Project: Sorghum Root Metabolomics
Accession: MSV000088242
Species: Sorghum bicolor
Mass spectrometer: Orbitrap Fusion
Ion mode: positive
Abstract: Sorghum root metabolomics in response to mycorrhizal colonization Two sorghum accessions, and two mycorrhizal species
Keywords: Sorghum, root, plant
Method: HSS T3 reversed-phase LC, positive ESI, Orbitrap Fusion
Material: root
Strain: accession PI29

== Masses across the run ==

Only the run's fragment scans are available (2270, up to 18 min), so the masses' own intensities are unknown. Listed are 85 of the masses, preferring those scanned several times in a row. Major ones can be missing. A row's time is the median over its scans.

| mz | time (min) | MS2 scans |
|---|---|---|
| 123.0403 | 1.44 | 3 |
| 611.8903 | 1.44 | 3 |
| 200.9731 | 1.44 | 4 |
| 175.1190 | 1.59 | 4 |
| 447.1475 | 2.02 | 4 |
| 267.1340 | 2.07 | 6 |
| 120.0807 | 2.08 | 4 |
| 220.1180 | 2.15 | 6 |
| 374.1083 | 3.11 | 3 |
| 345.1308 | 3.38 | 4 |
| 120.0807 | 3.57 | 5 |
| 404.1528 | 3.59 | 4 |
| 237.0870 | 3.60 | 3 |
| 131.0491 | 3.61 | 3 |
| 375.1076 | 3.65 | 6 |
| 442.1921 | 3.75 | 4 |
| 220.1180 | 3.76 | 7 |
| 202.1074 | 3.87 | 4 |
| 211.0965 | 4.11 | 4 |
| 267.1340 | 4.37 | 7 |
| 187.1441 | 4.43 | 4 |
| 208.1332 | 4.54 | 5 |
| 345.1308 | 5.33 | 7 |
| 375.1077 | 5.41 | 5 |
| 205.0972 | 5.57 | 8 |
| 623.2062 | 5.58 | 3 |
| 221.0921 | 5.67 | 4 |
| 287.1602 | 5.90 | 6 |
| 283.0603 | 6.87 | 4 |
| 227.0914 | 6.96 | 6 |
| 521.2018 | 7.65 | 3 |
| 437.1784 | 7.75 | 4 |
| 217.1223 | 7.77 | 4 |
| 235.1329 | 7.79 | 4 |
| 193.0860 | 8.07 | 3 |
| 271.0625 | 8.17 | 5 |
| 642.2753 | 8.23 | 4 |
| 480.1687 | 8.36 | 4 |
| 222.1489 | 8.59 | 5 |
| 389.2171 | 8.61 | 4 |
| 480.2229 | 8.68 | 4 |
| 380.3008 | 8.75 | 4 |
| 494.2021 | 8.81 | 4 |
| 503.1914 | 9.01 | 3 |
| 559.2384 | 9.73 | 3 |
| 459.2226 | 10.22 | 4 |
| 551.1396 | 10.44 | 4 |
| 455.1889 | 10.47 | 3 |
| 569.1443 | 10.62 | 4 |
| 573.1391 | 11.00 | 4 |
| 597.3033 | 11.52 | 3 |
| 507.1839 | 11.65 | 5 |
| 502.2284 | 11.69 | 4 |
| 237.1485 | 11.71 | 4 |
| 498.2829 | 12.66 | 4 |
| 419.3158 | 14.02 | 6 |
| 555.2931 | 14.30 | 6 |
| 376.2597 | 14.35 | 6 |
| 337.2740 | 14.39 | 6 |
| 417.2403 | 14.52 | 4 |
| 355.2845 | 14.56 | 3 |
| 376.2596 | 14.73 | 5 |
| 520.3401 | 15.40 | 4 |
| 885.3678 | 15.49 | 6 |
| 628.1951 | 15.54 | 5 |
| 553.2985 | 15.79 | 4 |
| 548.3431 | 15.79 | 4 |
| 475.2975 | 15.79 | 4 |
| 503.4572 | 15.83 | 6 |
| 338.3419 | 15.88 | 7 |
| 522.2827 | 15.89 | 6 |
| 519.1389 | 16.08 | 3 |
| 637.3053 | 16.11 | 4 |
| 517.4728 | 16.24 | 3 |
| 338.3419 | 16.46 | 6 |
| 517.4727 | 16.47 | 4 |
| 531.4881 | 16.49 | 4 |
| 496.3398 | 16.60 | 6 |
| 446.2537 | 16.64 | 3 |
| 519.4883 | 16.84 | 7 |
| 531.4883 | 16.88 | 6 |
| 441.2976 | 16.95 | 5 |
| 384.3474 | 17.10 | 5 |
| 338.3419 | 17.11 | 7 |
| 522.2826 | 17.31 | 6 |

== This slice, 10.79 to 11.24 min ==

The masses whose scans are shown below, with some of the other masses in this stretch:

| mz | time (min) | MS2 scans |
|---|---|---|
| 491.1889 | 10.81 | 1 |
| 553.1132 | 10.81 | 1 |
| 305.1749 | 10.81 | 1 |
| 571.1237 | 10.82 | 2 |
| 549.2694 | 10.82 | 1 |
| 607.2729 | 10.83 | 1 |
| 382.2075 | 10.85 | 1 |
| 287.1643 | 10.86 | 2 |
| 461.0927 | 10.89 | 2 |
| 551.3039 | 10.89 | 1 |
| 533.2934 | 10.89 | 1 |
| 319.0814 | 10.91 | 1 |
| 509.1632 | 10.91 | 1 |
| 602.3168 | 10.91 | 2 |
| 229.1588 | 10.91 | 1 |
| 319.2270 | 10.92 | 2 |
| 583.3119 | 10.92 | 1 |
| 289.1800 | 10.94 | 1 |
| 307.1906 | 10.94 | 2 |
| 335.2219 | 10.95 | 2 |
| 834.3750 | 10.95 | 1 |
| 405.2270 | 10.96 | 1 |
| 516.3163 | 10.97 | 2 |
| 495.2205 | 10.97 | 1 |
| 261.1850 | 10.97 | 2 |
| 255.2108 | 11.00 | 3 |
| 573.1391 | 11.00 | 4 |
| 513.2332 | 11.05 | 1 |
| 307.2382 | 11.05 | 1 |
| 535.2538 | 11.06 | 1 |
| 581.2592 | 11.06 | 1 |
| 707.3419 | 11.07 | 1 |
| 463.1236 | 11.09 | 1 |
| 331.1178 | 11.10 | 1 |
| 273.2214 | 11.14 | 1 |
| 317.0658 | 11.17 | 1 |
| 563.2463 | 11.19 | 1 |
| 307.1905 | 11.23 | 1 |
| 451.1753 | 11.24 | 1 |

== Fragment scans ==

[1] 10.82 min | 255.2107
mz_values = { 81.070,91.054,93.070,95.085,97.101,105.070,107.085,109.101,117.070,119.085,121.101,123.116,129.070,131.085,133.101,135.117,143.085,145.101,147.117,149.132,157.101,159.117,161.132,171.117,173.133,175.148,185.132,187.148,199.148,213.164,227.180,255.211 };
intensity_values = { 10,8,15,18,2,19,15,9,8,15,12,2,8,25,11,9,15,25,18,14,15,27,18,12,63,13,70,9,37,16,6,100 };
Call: The ion is C19H27+.
Peak formulas, by exact mass: 255.211 precursor; 227.180 C17H23+ (loss of C2H4); 213.164 C16H21+ (loss of C3H6); 199.148 C15H19+ (loss of C4H8); 187.148 C14H19+ (loss of C5H8); 185.132 C14H17+ (loss of C5H10); 175.148 C13H19+ (loss of C6H8); 173.133 C13H17+ (loss of C6H10); 171.117 C13H15+ (loss of C6H12); 161.132 C12H17+ (loss of C7H10); 159.117 C12H15+ (loss of C7H12); 157.101 C12H13+ (loss of C7H14); 149.132 C11H17+ (loss of C8H10); 147.117 C11H15+ (loss of C8H12); 145.101 C11H13+ (loss of C8H14); 143.085 C11H11+ (loss of C8H16); 135.117 C10H15+ (loss of C9H12); 133.101 C10H13+ (loss of C9H14); 131.085 C10H11+ (loss of C9H16); 129.070 C10H9+ (loss of C9H18); 121.101 C9H13+ (loss of C10H14); 119.085 C9H11+ (loss of C10H16); 117.070 C9H9+ (loss of C10H18); 109.101 C8H13+ (loss of C11H14); 107.085 C8H11+ (loss of C11H16); 105.070 C8H9+ (loss of C11H18); 95.085 C7H11+ (loss of C12H16); 93.070 C7H9+ (loss of C12H18); 91.054 C7H7+ (loss of C12H20); 81.070 C6H9+ (loss of C13H18)

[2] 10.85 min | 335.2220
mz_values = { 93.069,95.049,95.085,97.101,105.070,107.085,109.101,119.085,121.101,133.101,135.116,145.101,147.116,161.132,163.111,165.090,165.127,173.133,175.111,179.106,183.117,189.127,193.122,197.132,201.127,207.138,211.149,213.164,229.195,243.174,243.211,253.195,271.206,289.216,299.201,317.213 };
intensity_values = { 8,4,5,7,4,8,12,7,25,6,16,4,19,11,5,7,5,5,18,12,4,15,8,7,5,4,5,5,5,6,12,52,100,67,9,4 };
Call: The ion is C20H31O4+.
Peak formulas, by exact mass: 289.216 C19H29O2+ (loss of CH2O2); 271.206 C19H27O+ (loss of CH2O2 + H2O); 253.195 C19H25+; 243.211 C18H27+ (loss of C2H4O4); 243.174 C17H23O+ (loss of C3H8O3); 229.195 C17H25+ (loss of C3H6O4); 213.164 C16H21+ (loss of C4H10O4); 207.138 C13H19O2+ (loss of C7H12O2); 201.127 C14H17O+ (loss of C6H14O3); 193.122 C12H17O2+ (loss of C8H14O2); 189.127 C13H17O+ (loss of C7H14O3); 179.106 C11H15O2+ (loss of C9H16O2); 175.111 C12H15O+ (loss of C8H16O3); 165.127 C11H17O+ (loss of C9H14O3); 165.090 C10H13O2+ (loss of C10H18O2); 163.111 C11H15O+ (loss of C9H16O3); 161.132 C12H17+ (loss of C8H14O4); 147.116 C11H15+ (loss of C9H16O4); 145.101 C11H13+ (loss of C9H18O4); 135.116 C10H15+; 133.101 C10H13+; 121.101 C9H13+; 119.085 C9H11+; 109.101 C8H13+; 107.085 C8H11+; 105.070 C8H9+; 97.101 C7H13+; 95.085 C7H11+; 95.049 C6H7O+; 93.069 C7H9+

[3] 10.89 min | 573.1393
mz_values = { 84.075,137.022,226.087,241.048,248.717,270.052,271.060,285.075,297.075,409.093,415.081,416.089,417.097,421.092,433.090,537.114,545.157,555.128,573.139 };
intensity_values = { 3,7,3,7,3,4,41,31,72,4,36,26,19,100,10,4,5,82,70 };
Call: Tentative composition C31H25O11+.
Peak formulas, by exact mass: 573.139 precursor; 555.128 C31H23O10+ (loss of H2O); 433.090 C24H17O8+ (loss of C7H8O3); 421.092 C23H17O8+ (loss of C8H8O3); 417.097 C24H17O7+ (loss of C7H8O4); 416.089 C24H16O7+•; 415.081 C24H15O7+ (loss of C7H10O4); 297.075 C17H13O5+; 285.075 C16H13O5+; 271.060 C15H11O5+; 241.048 C14H9O4+; 137.022 C7H5O3+

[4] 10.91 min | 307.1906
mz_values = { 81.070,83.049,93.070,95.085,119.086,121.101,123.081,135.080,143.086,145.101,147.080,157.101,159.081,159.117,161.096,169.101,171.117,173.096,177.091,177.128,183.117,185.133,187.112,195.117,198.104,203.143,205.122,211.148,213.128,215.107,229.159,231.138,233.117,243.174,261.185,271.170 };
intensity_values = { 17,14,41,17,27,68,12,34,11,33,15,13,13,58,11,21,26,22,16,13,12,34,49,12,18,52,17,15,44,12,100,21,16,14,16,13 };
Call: The ion is C18H27O4+.
Peak formulas, by exact mass: 261.185 C17H25O2+ (loss of CH2O2); 243.174 C17H23O+ (loss of CH2O2 + H2O); 233.117 C14H17O3+ (loss of C4H10O); 231.138 C15H19O2+ (loss of C3H8O2); 229.159 C16H21O+ (loss of C2H6O3); 213.128 C15H17O+; 211.148 C16H19+; 205.122 C13H17O2+ (loss of C5H10O2); 203.143 C14H19O+ (loss of C4H8O3); 195.117 C15H15+; 187.112 C13H15O+ (loss of C5H12O3); 185.133 C14H17+ (loss of C4H10O4); 177.128 C12H17O+ (loss of C6H10O3); 177.091 C11H13O2+ (loss of C7H14O2); 173.096 C12H13O+ (loss of C6H14O3); 171.117 C13H15+ (loss of C5H12O4); 161.096 C11H13O+ (loss of C7H14O3); 159.117 C12H15+ (loss of C6H12O4); 159.081 C11H11O+ (loss of C7H16O3); 157.101 C12H13+ (loss of C6H14O4); 147.080 C10H11O+ (loss of C8H16O3); 145.101 C11H13+ (loss of C7H14O4); 143.086 C11H11+ (loss of C7H16O4); 135.080 C9H11O+ (loss of C9H16O3); 123.081 C8H11O+ (loss of C10H16O3); 121.101 C9H13+ (loss of C9H14O4); 119.086 C9H11+ (loss of C9H16O4); 95.085 C7H11+; 93.070 C7H9+; 83.049 C5H7O+; 81.070 C6H9+

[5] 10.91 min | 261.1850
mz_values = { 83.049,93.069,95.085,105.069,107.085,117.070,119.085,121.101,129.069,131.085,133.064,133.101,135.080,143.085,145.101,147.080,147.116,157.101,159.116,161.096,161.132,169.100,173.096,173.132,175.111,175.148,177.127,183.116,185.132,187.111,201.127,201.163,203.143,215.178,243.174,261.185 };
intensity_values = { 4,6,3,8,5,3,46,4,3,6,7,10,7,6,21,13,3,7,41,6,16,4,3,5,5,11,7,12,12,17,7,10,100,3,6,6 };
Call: The ion is C17H25O2+.
Peak formulas, by exact mass: 261.185 precursor; 243.174 C17H23O+ (loss of H2O); 203.143 C14H19O+ (loss of C3H6O); 201.163 C15H21+ (loss of C2H4O2); 201.127 C14H17O+ (loss of C3H8O); 187.111 C13H15O+ (loss of C4H10O); 185.132 C14H17+ (loss of C3H8O2); 183.116 C14H15+; 177.127 C12H17O+ (loss of C5H8O); 175.148 C13H19+ (loss of C4H6O2); 175.111 C12H15O+ (loss of C5H10O); 173.132 C13H17+ (loss of C4H8O2); 161.132 C12H17+ (loss of C5H8O2); 161.096 C11H13O+ (loss of C6H12O); 159.116 C12H15+ (loss of C5H10O2); 157.101 C12H13+ (loss of C5H12O2); 147.080 C10H11O+ (loss of C7H14O); 145.101 C11H13+ (loss of C6H12O2); 143.085 C11H11+ (loss of C6H14O2); 135.080 C9H11O+ (loss of C8H14O); 133.101 C10H13+ (loss of C7H12O2); 133.064 C9H9O+ (loss of C8H16O); 131.085 C10H11+ (loss of C7H14O2); 119.085 C9H11+ (loss of C8H14O2); 107.085 C8H11+ (loss of C9H14O2); 105.069 C8H9+ (loss of C9H16O2); 93.069 C7H9+ (loss of C10H16O2)

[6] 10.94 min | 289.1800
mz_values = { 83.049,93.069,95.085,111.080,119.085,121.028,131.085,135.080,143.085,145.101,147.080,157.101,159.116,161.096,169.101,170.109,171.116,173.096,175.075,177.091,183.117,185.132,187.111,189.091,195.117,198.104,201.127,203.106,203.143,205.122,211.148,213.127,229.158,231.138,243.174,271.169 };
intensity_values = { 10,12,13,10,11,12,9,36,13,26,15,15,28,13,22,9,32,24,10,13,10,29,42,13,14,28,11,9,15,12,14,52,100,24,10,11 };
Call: The ion is C18H25O3+.
Peak formulas, by exact mass: 271.169 C18H23O2+ (loss of H2O); 243.174 C17H23O+ (loss of CH2O2); 231.138 C15H19O2+ (loss of C3H6O); 229.158 C16H21O+ (loss of C2H4O2); 213.127 C15H17O+ (loss of C3H8O2); 211.148 C16H19+ (loss of C2H6O3); 205.122 C13H17O2+ (loss of C5H8O); 203.143 C14H19O+ (loss of C4H6O2); 203.106 C13H15O2+ (loss of C5H10O); 201.127 C14H17O+ (loss of C4H8O2); 198.104 C14H14O+•; 195.117 C15H15+; 189.091 C12H13O2+ (loss of C6H12O); 187.111 C13H15O+ (loss of C5H10O2); 185.132 C14H17+ (loss of C4H8O3); 183.117 C14H15+ (loss of C4H10O3); 177.091 C11H13O2+ (loss of C7H12O); 175.075 C11H11O2+ (loss of C7H14O); 173.096 C12H13O+ (loss of C6H12O2); 171.116 C13H15+ (loss of C5H10O3); 169.101 C13H13+ (loss of C5H12O3); 161.096 C11H13O+ (loss of C7H12O2); 159.116 C12H15+ (loss of C6H10O3); 157.101 C12H13+ (loss of C6H12O3); 147.080 C10H11O+ (loss of C8H14O2); 145.101 C11H13+ (loss of C7H12O3); 143.085 C11H11+ (loss of C7H14O3); 135.080 C9H11O+ (loss of C9H14O2); 131.085 C10H11+ (loss of C8H14O3); 121.028 C7H5O2+ (loss of C11H20O); 119.085 C9H11+ (loss of C9H14O3); 111.080 C7H11O+ (loss of C11H14O2); 95.085 C7H11+ (loss of C11H14O3); 93.069 C7H9+ (loss of C11H16O3); 83.049 C5H7O+

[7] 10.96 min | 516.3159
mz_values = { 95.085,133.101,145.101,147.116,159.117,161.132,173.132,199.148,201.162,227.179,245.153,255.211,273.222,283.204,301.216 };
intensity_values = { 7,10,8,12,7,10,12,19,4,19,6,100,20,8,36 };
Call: Ion C26H46NO9+, likely [M+NH4]+ of C26H42O9; structure open.
Peak formulas, by exact mass: 283.204 C20H27O+; 255.211 C19H27+; 245.153 C16H21O2+; 227.179 C17H23+; 201.162 C15H21+; 199.148 C15H19+; 173.132 C13H17+; 161.132 C12H17+; 159.117 C12H15+; 147.116 C11H15+; 145.101 C11H13+; 133.101 C10H13+; 95.085 C7H11+

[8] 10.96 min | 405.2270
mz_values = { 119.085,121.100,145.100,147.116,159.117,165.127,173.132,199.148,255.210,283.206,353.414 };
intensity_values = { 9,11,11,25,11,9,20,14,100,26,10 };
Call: The ion is C23H33O6+.
Peak formulas, by exact mass: 283.206 C20H27O+ (loss of C3H6O5); 255.210 C19H27+ (loss of C4H6O6); 199.148 C15H19+; 173.132 C13H17+; 165.127 C11H17O+; 159.117 C12H15+; 147.116 C11H15+; 145.100 C11H13+; 121.100 C9H13+; 119.085 C9H11+

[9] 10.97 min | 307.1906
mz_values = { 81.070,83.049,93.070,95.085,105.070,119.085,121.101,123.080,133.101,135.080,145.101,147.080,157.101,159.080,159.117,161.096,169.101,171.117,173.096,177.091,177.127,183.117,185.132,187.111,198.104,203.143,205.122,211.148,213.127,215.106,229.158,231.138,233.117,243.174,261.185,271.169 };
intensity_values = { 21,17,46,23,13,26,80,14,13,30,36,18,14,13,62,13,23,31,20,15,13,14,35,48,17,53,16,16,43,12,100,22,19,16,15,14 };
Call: The ion is C18H27O4+.
Peak formulas, by exact mass: 271.169 C18H23O2+ (loss of 2 H2O); 261.185 C17H25O2+ (loss of CH2O2); 243.174 C17H23O+ (loss of CH2O2 + H2O); 233.117 C14H17O3+ (loss of C4H10O); 231.138 C15H19O2+ (loss of C3H8O2); 229.158 C16H21O+ (loss of C2H6O3); 213.127 C15H17O+; 211.148 C16H19+; 205.122 C13H17O2+ (loss of C5H10O2); 203.143 C14H19O+ (loss of C4H8O3); 187.111 C13H15O+ (loss of C5H12O3); 185.132 C14H17+ (loss of C4H10O4); 177.127 C12H17O+ (loss of C6H10O3); 177.091 C11H13O2+ (loss of C7H14O2); 173.096 C12H13O+ (loss of C6H14O3); 171.117 C13H15+ (loss of C5H12O4); 161.096 C11H13O+ (loss of C7H14O3); 159.117 C12H15+ (loss of C6H12O4); 159.080 C11H11O+ (loss of C7H16O3); 157.101 C12H13+ (loss of C6H14O4); 147.080 C10H11O+ (loss of C8H16O3); 145.101 C11H13+ (loss of C7H14O4); 135.080 C9H11O+ (loss of C9H16O3); 133.101 C10H13+ (loss of C8H14O4); 123.080 C8H11O+ (loss of C10H16O3); 121.101 C9H13+ (loss of C9H14O4); 119.085 C9H11+ (loss of C9H16O4); 105.070 C8H9+; 95.085 C7H11+; 93.070 C7H9+; 83.049 C5H7O+; 81.070 C6H9+

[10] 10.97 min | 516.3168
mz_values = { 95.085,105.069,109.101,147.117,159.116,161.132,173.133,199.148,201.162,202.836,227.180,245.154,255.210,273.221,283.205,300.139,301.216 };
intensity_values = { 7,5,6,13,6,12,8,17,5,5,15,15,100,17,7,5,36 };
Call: Ion C26H46NO9+, likely [M+NH4]+ of C26H42O9; structure open.
Peak formulas, by exact mass: 283.205 C20H27O+; 273.221 C19H29O+; 255.210 C19H27+; 227.180 C17H23+; 201.162 C15H21+; 199.148 C15H19+; 173.133 C13H17+; 161.132 C12H17+; 159.116 C12H15+; 147.117 C11H15+; 109.101 C8H13+; 105.069 C8H9+; 95.085 C7H11+

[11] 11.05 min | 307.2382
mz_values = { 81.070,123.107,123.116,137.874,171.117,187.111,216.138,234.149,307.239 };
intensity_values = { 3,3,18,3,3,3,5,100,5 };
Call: The ion is C18H31N2O2+.
Chance of each structure for C18H30N2O2 [M+H]+: CC1CCC2C(=O)N(C3CC(C)(C)NC(C)(C)C3)C(=O)C2C1: 0.23; CC1CCCc2c1c(O)n(C1CC(C)(C)NC(C)(C)C1)c2O: 0.06; something else: 0.71
Peak formulas, by exact mass: 307.239 precursor; 234.149 C14H20NO2+ (loss of C4H11N); 123.116 C9H15+ (loss of C9H16N2O2)

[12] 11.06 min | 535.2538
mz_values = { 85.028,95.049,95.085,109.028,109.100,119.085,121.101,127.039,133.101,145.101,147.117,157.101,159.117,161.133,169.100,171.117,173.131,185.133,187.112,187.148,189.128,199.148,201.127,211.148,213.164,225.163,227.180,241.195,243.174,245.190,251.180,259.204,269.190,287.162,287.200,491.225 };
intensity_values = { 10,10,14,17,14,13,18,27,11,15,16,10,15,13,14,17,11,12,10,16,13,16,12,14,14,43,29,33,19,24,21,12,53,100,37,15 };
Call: Tentative composition C28H39O10+.
Peak formulas, by exact mass: 491.225 C26H35O9+ (loss of C2H4O); 287.200 C19H27O2+; 269.190 C19H25O+; 259.204 C18H27O+; 245.190 C17H25O+; 243.174 C17H23O+; 241.195 C18H25+; 227.180 C17H23+; 225.163 C17H21+; 213.164 C16H21+; 211.148 C16H19+; 201.127 C14H17O+; 199.148 C15H19+; 189.128 C13H17O+; 187.148 C14H19+; 187.112 C13H15O+; 185.133 C14H17+; 173.131 C13H17+; 171.117 C13H15+; 169.100 C13H13+; 161.133 C12H17+; 159.117 C12H15+; 157.101 C12H13+; 147.117 C11H15+; 145.101 C11H13+; 133.101 C10H13+; 127.039 C6H7O3+; 121.101 C9H13+; 119.085 C9H11+; 109.100 C8H13+; 109.028 C6H5O2+; 95.085 C7H11+; 95.049 C6H7O+; 85.028 C4H5O2+

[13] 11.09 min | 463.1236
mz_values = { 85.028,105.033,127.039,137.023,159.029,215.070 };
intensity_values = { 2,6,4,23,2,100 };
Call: The ion is C22H23O11+.
Peak formulas, by exact mass: 215.070 C13H11O3+; 137.023 C7H5O3+; 105.033 C7H5O+

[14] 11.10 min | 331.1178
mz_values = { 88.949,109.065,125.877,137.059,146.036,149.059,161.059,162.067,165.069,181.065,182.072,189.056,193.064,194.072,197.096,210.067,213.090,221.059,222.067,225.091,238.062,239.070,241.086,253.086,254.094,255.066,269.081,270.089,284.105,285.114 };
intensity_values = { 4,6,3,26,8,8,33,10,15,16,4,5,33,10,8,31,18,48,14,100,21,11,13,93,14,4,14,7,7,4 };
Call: Ion C18H19O6+, likely [M+H]+ of C18H18O6; structure open.
Chance of each structure for C18H18O6 [M+H]+: Ficusal, COc1cc(C2Oc3c(OC)cc(C=O)cc3C2CO)ccc1O: 0.34; COc1cc(O)cc(C2Oc3c(OC)cc(C=O)cc3C2CO)c1: 0.05; 3,4-bis(4-hydroxy-3-methoxyphenyl)oxolan-2-one, COc1cc(C2COC(=O)C2c2ccc(O)c(OC)c2)ccc1O: 0.05; something else: 0.56
Peak formulas, by exact mass: 269.081 C16H13O4+ (loss of C2H6O2); 254.094 C16H14O3+•; 253.086 C16H13O3+ (loss of C2H6O3); 241.086 C15H13O3+ (loss of C3H6O3); 239.070 C15H11O3+ (loss of C3H8O3); 238.062 C15H10O3+•; 225.091 C15H13O2+ (loss of C3H6O4); 222.067 C15H10O2+•; 221.059 C15H9O2+; 213.090 C14H13O2+ (loss of C4H6O4); 210.067 C14H10O2+•; 197.096 C14H13O+ (loss of C4H6O5); 194.072 C14H10O+•; 193.064 C14H9O+ (loss of C4H10O5); 181.065 C13H9O+ (loss of C5H10O5); 165.069 C13H9+ (loss of C5H10O6); 162.067 C10H10O2+•; 161.059 C10H9O2+ (loss of C8H10O4); 149.059 C9H9O2+ (loss of C9H10O4); 137.059 C8H9O2+ (loss of C10H10O4); 109.065 C7H9O+

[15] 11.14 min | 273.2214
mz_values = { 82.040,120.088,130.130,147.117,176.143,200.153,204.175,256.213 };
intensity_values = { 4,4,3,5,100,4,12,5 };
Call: The ion is C19H29O+. This ion alone may not settle the call. Some main peaks are unassigned, so the spectrum may be mixed.

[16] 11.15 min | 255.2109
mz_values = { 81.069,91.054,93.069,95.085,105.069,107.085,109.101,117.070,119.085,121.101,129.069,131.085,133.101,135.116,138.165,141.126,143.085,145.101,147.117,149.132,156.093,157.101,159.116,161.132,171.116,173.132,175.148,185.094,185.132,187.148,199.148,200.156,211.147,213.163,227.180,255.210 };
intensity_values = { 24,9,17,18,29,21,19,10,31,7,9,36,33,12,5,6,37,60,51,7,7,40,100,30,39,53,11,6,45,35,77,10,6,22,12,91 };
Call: The ion is C19H27+.
Peak formulas, by exact mass: 255.210 precursor; 213.163 C16H21+ (loss of C3H6); 211.147 C16H19+ (loss of C3H8); 200.156 C15H20+•; 199.148 C15H19+ (loss of C4H8); 187.148 C14H19+ (loss of C5H8); 185.132 C14H17+ (loss of C5H10); 175.148 C13H19+ (loss of C6H8); 173.132 C13H17+ (loss of C6H10); 171.116 C13H15+ (loss of C6H12); 161.132 C12H17+ (loss of C7H10); 159.116 C12H15+ (loss of C7H12); 157.101 C12H13+ (loss of C7H14); 149.132 C11H17+ (loss of C8H10); 147.117 C11H15+ (loss of C8H12); 145.101 C11H13+ (loss of C8H14); 143.085 C11H11+ (loss of C8H16); 135.116 C10H15+ (loss of C9H12); 133.101 C10H13+ (loss of C9H14); 131.085 C10H11+ (loss of C9H16); 129.069 C10H9+ (loss of C9H18); 121.101 C9H13+ (loss of C10H14); 119.085 C9H11+ (loss of C10H16); 117.070 C9H9+ (loss of C10H18); 109.101 C8H13+ (loss of C11H14); 107.085 C8H11+ (loss of C11H16); 105.069 C8H9+ (loss of C11H18); 95.085 C7H11+ (loss of C12H16); 93.069 C7H9+ (loss of C12H18); 91.054 C7H7+ (loss of C12H20); 81.069 C6H9+ (loss of C13H18)

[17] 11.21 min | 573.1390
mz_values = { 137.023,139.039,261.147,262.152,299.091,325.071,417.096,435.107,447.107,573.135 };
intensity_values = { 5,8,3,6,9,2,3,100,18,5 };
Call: Tentative composition C31H25O11+. A better scan would help confirm this.
Peak formulas, by exact mass: 573.135 precursor; 447.107 C25H19O8+ (loss of C6H6O3); 435.107 C24H19O8+ (loss of C7H6O3); 299.091 C17H15O5+; 139.039 C7H7O3+; 137.023 C7H5O3+

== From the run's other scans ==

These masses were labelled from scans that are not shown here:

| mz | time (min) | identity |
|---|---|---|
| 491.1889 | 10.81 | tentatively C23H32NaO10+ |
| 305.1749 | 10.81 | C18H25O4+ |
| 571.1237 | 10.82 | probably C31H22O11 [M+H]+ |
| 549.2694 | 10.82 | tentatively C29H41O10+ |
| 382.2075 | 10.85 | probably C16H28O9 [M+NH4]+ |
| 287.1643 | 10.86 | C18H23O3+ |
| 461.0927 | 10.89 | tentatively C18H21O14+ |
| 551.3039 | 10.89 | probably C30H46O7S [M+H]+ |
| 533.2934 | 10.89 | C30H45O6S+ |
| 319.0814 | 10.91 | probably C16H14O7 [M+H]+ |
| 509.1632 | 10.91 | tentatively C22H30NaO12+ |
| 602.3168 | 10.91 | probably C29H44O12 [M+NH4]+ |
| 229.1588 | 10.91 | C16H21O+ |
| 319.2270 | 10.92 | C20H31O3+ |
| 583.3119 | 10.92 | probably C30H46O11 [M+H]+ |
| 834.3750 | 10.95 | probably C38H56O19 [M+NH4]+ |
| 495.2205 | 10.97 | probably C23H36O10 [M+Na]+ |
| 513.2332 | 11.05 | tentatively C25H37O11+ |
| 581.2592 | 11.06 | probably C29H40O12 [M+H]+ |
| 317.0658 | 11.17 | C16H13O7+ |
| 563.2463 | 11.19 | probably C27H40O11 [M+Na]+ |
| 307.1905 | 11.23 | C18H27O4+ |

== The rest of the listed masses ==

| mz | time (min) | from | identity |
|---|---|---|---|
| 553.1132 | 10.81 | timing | probably [M+H-H2O]+ of the molecule that gives 571.1237 (C31H22O11) |
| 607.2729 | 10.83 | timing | probably [M+Na]+ of the molecule that gives 602.3168 (C29H44O12) |
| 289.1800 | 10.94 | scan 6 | C18H25O3+ |
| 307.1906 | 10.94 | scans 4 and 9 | C18H27O4+ |
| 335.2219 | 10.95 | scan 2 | C20H31O4+ |
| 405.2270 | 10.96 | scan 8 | C23H33O6+ |
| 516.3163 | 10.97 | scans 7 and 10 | probably C26H42O9 [M+NH4]+ |
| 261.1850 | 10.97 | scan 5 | C17H25O2+ |
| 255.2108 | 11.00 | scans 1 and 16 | C19H27+ |
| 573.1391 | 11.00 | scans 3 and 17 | tentatively C31H25O11+ |
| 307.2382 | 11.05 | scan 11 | C18H31N2O2+ |
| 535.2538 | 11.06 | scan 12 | tentatively C28H39O10+ |
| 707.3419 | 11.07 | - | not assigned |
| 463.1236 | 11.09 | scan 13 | C22H23O11+ |
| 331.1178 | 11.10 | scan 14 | probably C18H18O6 [M+H]+ |
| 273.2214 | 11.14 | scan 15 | probably C19H29O+ (the spectrum may be mixed) |
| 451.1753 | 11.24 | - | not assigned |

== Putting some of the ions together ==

- At 10.82 min, 2 masses probably come from one molecule, C31H22O11: 571.1237 [M+H]+ and 553.1132 [M+H-H2O]+.
- At 10.91 min, 2 masses probably come from one molecule, C29H44O12: 602.3168 [M+NH4]+ and 607.2729 [M+Na]+.